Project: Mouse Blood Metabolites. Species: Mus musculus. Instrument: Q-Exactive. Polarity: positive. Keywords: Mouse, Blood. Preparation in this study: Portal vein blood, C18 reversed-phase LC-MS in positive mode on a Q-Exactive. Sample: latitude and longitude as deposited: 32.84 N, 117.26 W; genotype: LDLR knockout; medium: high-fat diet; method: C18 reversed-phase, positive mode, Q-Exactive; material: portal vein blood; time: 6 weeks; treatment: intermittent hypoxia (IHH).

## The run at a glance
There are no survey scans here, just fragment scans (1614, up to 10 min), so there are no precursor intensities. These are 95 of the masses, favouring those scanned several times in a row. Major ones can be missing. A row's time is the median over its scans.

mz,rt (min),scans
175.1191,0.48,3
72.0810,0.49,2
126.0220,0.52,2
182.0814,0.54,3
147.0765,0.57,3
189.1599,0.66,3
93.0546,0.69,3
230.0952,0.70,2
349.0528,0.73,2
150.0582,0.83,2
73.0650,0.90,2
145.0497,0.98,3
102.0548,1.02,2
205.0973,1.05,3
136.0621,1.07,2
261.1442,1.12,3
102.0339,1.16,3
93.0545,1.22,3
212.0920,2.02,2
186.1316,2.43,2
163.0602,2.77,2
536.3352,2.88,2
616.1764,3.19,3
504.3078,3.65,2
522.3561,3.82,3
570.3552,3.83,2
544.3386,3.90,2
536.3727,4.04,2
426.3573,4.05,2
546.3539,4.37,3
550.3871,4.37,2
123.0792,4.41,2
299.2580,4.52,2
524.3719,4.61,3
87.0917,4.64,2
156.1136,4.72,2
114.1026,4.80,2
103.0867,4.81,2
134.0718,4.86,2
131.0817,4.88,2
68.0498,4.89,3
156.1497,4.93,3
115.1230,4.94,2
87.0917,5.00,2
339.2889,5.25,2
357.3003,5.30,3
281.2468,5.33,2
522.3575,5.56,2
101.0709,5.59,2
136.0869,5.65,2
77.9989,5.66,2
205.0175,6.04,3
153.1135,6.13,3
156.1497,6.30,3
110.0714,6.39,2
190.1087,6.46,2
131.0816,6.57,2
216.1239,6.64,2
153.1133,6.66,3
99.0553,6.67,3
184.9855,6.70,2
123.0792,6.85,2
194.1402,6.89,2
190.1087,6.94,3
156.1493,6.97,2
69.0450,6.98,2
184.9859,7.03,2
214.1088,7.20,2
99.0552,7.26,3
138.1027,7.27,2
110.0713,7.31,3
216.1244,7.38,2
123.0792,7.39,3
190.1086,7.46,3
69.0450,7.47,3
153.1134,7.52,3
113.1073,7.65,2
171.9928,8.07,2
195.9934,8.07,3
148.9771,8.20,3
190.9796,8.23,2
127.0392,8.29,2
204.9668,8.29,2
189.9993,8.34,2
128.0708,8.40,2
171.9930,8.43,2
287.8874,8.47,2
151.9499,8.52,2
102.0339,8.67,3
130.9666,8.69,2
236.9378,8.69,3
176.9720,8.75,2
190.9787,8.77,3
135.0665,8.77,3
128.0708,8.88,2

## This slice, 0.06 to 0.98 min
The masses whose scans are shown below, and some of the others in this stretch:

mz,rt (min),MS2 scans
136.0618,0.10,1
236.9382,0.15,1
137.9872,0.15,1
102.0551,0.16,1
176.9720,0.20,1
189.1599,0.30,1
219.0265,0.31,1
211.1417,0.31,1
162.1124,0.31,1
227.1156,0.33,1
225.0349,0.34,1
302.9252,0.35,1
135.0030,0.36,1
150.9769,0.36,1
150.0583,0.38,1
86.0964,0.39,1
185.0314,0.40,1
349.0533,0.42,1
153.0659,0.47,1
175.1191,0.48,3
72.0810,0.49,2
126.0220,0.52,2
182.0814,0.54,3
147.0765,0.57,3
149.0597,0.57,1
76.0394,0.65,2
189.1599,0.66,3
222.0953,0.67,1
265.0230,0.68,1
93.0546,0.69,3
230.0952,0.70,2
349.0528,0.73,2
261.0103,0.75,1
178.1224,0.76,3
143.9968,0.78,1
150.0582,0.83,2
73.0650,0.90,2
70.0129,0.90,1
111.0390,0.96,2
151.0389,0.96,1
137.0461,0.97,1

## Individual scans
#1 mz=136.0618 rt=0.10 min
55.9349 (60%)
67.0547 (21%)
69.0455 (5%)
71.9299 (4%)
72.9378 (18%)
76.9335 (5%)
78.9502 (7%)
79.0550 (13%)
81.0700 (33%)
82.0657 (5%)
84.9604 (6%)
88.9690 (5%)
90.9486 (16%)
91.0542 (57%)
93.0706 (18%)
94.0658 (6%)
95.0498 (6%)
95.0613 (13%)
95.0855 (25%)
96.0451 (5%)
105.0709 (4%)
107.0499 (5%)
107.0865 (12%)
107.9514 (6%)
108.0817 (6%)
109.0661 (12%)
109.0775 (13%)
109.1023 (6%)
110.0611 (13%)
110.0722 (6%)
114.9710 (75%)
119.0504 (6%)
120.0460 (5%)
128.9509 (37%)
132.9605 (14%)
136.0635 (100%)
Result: Best ion formula, uncertain: C5H6N5+. The call may need more than this one scan. Much of the strong signal is not assigned to this ion.

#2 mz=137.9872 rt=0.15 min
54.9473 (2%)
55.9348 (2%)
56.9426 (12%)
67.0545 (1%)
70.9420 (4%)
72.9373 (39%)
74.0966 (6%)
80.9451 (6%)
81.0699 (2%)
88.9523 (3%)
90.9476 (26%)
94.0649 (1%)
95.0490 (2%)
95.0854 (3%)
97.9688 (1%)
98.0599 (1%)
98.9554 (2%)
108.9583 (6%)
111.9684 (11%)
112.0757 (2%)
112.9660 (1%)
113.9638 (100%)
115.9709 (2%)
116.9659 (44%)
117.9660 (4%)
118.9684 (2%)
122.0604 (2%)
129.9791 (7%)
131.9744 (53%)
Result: Reads as inorganic or metal-containing ion.

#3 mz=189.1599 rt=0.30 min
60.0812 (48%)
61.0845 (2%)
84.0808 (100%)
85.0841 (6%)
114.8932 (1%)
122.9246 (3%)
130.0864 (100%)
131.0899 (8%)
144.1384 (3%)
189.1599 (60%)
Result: Neutral losses: C3H9N (trimethylamine) to 130.0864. Diagnostic: 60.0812 protonated trimethylamine. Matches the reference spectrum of Nepsilon,nepsilon,nepsilon-trimethyllysine. Formula C9H20N2O2, ion [M+H]+, structure C[N+](C)(C)CCCCC(N)C(=O)[O-].

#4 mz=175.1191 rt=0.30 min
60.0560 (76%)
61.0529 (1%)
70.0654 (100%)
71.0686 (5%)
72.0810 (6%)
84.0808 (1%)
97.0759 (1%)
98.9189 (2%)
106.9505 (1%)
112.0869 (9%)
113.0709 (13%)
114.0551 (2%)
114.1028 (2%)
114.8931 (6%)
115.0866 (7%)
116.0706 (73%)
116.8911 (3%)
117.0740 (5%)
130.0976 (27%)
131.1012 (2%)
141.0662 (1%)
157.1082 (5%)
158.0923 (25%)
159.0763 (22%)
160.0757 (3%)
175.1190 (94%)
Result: Neutral losses: H3N (ammonia) to 158.0923. Neutral formula C6H14N4O2 ([M+H]+); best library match Arginine, SMILES N=C(N)NCCCC(N)C(=O)O. Belongs to Carboxylic acids and derivatives.

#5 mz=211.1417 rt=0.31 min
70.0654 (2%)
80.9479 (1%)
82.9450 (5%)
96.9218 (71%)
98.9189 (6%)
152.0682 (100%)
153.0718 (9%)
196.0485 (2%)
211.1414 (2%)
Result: Appears at about the same time as scan 3, and the two masses fit one molecule, C9H20N2O2, as [M+H]+ there and [M+Na]+ here. Likely Nepsilon,nepsilon,nepsilon-trimethyllysine, C[N+](C)(C)CCCCC(N)C(=O)[O-] (C9H20N2O2, [M+Na]+).
Chance of each structure for C9H20N2O2 [M+Na]+: Nepsilon,nepsilon,nepsilon-trimethyllysine, C[N+](C)(C)CCCCC(N)C(=O)[O-], p=86% | none of these, p=14%

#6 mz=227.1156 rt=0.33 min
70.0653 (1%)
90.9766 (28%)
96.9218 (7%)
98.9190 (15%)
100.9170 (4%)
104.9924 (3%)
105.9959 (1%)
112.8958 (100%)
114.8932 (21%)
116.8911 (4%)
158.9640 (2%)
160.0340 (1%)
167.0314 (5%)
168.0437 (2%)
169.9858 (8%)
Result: Comes out with scan 3, and together they fit one molecule, C9H20N2O2, as [M+H]+ there and [M+K]+ here. That would make the ion C9H20KN2O2+.

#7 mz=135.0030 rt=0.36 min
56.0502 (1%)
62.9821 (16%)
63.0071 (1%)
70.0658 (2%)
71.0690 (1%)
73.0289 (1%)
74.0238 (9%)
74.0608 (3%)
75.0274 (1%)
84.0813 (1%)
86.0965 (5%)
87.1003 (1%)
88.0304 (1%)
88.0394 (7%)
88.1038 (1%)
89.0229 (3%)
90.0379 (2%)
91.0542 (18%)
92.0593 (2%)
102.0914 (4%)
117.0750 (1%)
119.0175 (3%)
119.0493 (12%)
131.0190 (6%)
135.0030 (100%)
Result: No annotation.

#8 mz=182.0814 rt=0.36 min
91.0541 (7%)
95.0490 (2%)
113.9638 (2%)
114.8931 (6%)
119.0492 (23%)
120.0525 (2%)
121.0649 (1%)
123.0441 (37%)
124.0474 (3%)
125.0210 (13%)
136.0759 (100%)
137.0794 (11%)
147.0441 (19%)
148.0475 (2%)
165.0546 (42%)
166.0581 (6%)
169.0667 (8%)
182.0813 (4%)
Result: Tyrosine, C9H11NO3, [M+H]+, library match (level 2). SMILES NC(Cc1ccc(O)cc1)C(=O)O. Class: Organic acids and derivatives > Carboxylic acids and derivatives.

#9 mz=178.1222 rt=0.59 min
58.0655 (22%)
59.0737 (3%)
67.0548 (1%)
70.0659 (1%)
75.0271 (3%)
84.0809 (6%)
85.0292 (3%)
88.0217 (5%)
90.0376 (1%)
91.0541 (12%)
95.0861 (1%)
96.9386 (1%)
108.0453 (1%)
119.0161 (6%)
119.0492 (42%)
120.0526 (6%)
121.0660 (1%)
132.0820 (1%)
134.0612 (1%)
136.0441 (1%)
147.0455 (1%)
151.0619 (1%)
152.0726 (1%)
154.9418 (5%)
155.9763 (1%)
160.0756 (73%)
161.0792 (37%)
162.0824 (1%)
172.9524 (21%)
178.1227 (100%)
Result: Composition C11H16NO+; not identified further. This scan alone may not settle the call.

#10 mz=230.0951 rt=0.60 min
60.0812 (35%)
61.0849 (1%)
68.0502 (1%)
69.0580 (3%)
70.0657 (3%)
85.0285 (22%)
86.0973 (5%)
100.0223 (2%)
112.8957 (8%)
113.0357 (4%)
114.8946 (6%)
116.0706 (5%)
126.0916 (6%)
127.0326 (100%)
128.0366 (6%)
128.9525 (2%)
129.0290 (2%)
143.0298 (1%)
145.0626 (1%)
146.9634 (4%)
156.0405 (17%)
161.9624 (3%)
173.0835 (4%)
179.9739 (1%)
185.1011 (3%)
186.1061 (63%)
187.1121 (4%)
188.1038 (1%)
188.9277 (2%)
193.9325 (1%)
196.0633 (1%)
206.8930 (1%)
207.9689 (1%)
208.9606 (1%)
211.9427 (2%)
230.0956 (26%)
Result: Peaks explained: 186.1061 C8H16N3S+, 127.0326 C5H7N2S+, 60.0812 C3H10N+. Composition C9H16N3O2S+; not identified further.

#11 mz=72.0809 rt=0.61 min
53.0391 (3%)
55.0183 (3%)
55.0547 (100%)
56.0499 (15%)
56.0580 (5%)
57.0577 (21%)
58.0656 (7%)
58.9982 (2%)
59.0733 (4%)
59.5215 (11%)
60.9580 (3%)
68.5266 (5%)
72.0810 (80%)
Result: Assigned ions: 58.0656 C3H8N+, 56.0499 C3H6N+, 55.0547 C4H7+. Best ion formula, uncertain: C4H10N+. May be an in-source fragment.

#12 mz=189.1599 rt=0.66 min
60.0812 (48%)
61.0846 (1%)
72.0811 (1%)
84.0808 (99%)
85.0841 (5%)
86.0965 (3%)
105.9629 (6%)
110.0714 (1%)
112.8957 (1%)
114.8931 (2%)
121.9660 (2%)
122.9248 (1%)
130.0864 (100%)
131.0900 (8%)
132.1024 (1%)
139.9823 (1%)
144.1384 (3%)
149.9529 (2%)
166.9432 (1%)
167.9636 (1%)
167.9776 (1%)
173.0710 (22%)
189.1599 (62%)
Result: Neutral losses: C3H9N (trimethylamine) to 130.0864. Characteristic ions: 60.0812 protonated trimethylamine. Neutral formula C9H20N2O2 ([M+H]+); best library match Nepsilon,nepsilon,nepsilon-trimethyllysine, SMILES C(CCC(N)C(=O)[O-])C[N+](C)(C)C.

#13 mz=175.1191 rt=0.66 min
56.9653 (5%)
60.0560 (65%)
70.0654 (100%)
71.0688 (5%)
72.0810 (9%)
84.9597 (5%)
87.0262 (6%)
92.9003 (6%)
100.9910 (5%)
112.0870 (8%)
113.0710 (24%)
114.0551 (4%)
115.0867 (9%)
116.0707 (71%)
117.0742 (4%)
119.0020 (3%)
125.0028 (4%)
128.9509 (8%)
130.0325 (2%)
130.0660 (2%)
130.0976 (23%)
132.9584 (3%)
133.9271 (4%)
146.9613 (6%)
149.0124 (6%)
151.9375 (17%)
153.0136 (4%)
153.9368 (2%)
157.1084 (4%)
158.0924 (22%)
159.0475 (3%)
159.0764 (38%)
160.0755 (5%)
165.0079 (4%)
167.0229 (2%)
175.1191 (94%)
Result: Peaks explained: 130.0976 C5H12N3O+, 116.0707 C5H10NO2+, 113.0710 C5H9N2O+, 70.0654 C4H8N+. Level 3: C6H14N4O2 | [M+H]+ | Arginine or isomer | N=C(N)NCCCC(N)C(=O)O

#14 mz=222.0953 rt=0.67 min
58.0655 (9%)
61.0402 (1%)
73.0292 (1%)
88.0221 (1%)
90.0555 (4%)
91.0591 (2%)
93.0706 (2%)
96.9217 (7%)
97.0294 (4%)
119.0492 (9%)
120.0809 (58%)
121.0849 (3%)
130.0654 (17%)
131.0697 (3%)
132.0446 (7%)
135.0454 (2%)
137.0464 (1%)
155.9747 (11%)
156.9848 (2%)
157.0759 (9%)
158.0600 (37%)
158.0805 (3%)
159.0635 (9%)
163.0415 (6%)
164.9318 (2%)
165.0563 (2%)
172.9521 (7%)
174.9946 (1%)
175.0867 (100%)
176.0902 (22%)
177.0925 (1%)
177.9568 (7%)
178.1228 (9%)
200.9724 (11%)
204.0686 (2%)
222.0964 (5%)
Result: Best ion formula, uncertain: C8H16NO6+. The call may need more than this one scan. Much of the strong signal is not assigned to this ion.

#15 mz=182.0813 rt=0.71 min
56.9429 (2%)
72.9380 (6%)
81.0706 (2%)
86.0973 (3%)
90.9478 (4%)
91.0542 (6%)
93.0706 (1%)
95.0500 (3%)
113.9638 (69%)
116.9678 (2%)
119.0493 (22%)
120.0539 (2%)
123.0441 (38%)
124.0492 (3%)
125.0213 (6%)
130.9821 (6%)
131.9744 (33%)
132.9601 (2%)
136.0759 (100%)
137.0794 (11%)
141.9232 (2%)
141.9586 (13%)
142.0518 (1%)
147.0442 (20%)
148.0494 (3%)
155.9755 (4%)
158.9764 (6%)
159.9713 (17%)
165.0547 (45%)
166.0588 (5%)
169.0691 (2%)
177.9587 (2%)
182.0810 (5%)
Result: Fragments: 165.0547 C9H9O3+, 136.0759 C8H10NO+, 123.0441 C7H7O2+, 119.0493 C8H7O+. Best structure, with high confidence: Tyrosine, NC(Cc1ccc(O)cc1)C(=O)O (C9H11NO3, [M+H]+).
Chance of each structure for C9H11NO3 [M+H]+: Tyrosine, NC(Cc1ccc(O)cc1)C(=O)O, p=94% | none of these, p=6%

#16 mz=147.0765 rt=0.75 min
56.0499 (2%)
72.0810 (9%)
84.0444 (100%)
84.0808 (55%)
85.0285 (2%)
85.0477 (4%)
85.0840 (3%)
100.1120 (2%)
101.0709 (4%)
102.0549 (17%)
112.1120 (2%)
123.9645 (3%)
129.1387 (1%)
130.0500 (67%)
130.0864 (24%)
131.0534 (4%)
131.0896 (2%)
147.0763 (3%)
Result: Assigned product ions: 130.0500 C5H8NO3+, 102.0549 C4H8NO2+, 84.0444 C4H6NO+, 72.0810 C4H10N+. Best structure, with high confidence: Glutamine, NC(=O)CCC(N)C(=O)O (C5H10N2O3, [M+H]+). Class: Carboxylic acids and derivatives.
Chance of each structure for C5H10N2O3 [M+H]+: Glutamine, NC(=O)CCC(N)C(=O)O, p=92% | none of these, p=8%

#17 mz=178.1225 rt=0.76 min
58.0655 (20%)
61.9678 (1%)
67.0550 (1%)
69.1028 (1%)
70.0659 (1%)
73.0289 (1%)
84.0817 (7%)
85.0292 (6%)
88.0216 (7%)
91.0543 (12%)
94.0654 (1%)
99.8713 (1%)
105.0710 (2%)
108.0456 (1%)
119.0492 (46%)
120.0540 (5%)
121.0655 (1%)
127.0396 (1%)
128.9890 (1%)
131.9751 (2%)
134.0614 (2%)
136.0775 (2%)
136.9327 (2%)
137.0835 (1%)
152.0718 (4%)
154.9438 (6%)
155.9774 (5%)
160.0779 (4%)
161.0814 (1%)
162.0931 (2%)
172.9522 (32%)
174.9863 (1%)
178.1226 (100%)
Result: Fragment formulas: 119.0492 C8H7O+, 105.0710 C8H9+, 91.0543 C7H7+, 84.0817 C5H10N+, 58.0655 C3H8N+. Composition C11H16NO+; not identified further. Class: Benzene and substituted derivatives.
Chance of each structure for C11H16NO [M]+: (2-formylphenyl)methyl-trimethylazanium, C[N+](C)(C)Cc1ccccc1C=O, p=28% | (3-formylphenyl)methyl-trimethylazanium, C[N+](C)(C)Cc1cccc(C=O)c1, p=22% | trimethyl(phenacyl)azanium, C[N+](C)(C)CC(=O)c1ccccc1, p=10% | none of these, p=40%

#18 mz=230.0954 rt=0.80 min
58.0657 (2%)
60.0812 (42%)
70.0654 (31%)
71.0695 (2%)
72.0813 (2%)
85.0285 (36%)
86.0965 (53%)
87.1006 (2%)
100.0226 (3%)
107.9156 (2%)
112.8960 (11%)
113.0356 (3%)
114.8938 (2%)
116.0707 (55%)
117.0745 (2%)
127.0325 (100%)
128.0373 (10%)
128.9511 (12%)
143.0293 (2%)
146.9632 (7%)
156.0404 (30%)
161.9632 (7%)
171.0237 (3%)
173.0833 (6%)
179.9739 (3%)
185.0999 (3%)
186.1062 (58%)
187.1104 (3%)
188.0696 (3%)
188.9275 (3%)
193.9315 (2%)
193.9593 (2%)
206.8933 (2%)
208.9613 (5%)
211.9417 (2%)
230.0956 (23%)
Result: Assigned product ions: 186.1062 C8H16N3S+, 127.0325 C5H7N2S+, 116.0707 C5H10NO2+. Composition C9H16N3O2S+; not identified further. Class: Carboxylic acids and derivatives.

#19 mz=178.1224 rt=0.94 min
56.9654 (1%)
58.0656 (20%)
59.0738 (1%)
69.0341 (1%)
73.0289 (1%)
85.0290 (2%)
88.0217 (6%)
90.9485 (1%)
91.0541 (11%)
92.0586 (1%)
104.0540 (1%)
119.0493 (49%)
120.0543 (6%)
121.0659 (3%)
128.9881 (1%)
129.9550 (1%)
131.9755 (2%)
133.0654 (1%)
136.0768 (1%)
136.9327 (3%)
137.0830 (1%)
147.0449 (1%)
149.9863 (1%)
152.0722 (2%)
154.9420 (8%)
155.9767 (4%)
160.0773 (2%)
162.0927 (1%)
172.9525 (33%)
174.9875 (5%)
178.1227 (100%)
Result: Assigned ions: 121.0659 C8H9O+, 119.0493 C8H7O+, 91.0541 C7H7+, 58.0656 C3H8N+. Composition C11H16NO+; not identified further. Class: Benzene and substituted derivatives.
Chance of each structure for C11H16NO [M]+: (2-formylphenyl)methyl-trimethylazanium, C[N+](C)(C)Cc1ccccc1C=O, p=28% | (3-formylphenyl)methyl-trimethylazanium, C[N+](C)(C)Cc1cccc(C=O)c1, p=22% | trimethyl(phenacyl)azanium, C[N+](C)(C)CC(=O)c1ccccc1, p=10% | none of these, p=40%

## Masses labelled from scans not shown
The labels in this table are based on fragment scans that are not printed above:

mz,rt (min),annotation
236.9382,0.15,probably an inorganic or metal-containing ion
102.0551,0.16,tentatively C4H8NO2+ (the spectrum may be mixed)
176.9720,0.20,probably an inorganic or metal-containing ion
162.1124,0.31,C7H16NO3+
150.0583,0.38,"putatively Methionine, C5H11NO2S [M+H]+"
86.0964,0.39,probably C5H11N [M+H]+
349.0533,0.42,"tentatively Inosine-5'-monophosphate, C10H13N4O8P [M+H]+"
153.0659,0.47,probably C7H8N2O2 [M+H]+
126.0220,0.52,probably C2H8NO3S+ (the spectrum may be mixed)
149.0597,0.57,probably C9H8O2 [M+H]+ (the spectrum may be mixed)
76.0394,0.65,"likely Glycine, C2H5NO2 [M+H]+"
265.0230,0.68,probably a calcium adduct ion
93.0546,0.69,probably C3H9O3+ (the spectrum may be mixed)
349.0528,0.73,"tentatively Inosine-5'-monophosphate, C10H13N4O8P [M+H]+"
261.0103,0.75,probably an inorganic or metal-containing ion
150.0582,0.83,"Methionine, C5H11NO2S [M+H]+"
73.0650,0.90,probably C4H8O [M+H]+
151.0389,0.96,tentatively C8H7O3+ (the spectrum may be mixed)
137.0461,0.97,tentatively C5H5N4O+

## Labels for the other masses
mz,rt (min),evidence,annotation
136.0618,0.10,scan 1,tentatively C5H6N5+ (the spectrum may be mixed)
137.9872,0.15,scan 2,probably an inorganic or metal-containing ion
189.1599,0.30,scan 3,"putatively Nepsilon,nepsilon,nepsilon-trimethyllysine, C9H20N2O2 [M+H]+"
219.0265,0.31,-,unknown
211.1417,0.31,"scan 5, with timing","probably [M+Na]+ of the molecule that gives 189.1599 (putatively Nepsilon,nepsilon,nepsilon-trimethyllysine)"
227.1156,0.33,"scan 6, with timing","probably [M+K]+ of the molecule that gives 189.1599 (putatively Nepsilon,nepsilon,nepsilon-trimethyllysine)"
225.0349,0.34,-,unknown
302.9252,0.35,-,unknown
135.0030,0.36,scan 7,unknown
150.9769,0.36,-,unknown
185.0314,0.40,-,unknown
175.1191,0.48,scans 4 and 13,"putatively Arginine, C6H14N4O2 [M+H]+"
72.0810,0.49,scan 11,tentatively C4H10N+
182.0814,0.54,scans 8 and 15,"putatively Tyrosine, C9H11NO3 [M+H]+"
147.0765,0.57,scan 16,"Glutamine, C5H10N2O3 [M+H]+"
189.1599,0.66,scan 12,"putatively Nepsilon,nepsilon,nepsilon-trimethyllysine, C9H20N2O2 [M+H]+"
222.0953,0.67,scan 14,tentatively C8H16NO6+ (the spectrum may be mixed)
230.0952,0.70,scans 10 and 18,C9H16N3O2S+
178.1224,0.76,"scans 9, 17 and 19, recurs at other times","probably C11H16NO+ (perhaps background, or a peak's tail)"
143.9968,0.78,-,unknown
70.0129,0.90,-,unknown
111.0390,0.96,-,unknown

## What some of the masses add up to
- At 0.30 min, 3 masses probably come from one molecule, putatively Nepsilon,nepsilon,nepsilon-trimethyllysine (C9H20N2O2): 189.1599 [M+H]+, 211.1417 [M+Na]+ and 227.1156 [M+K]+.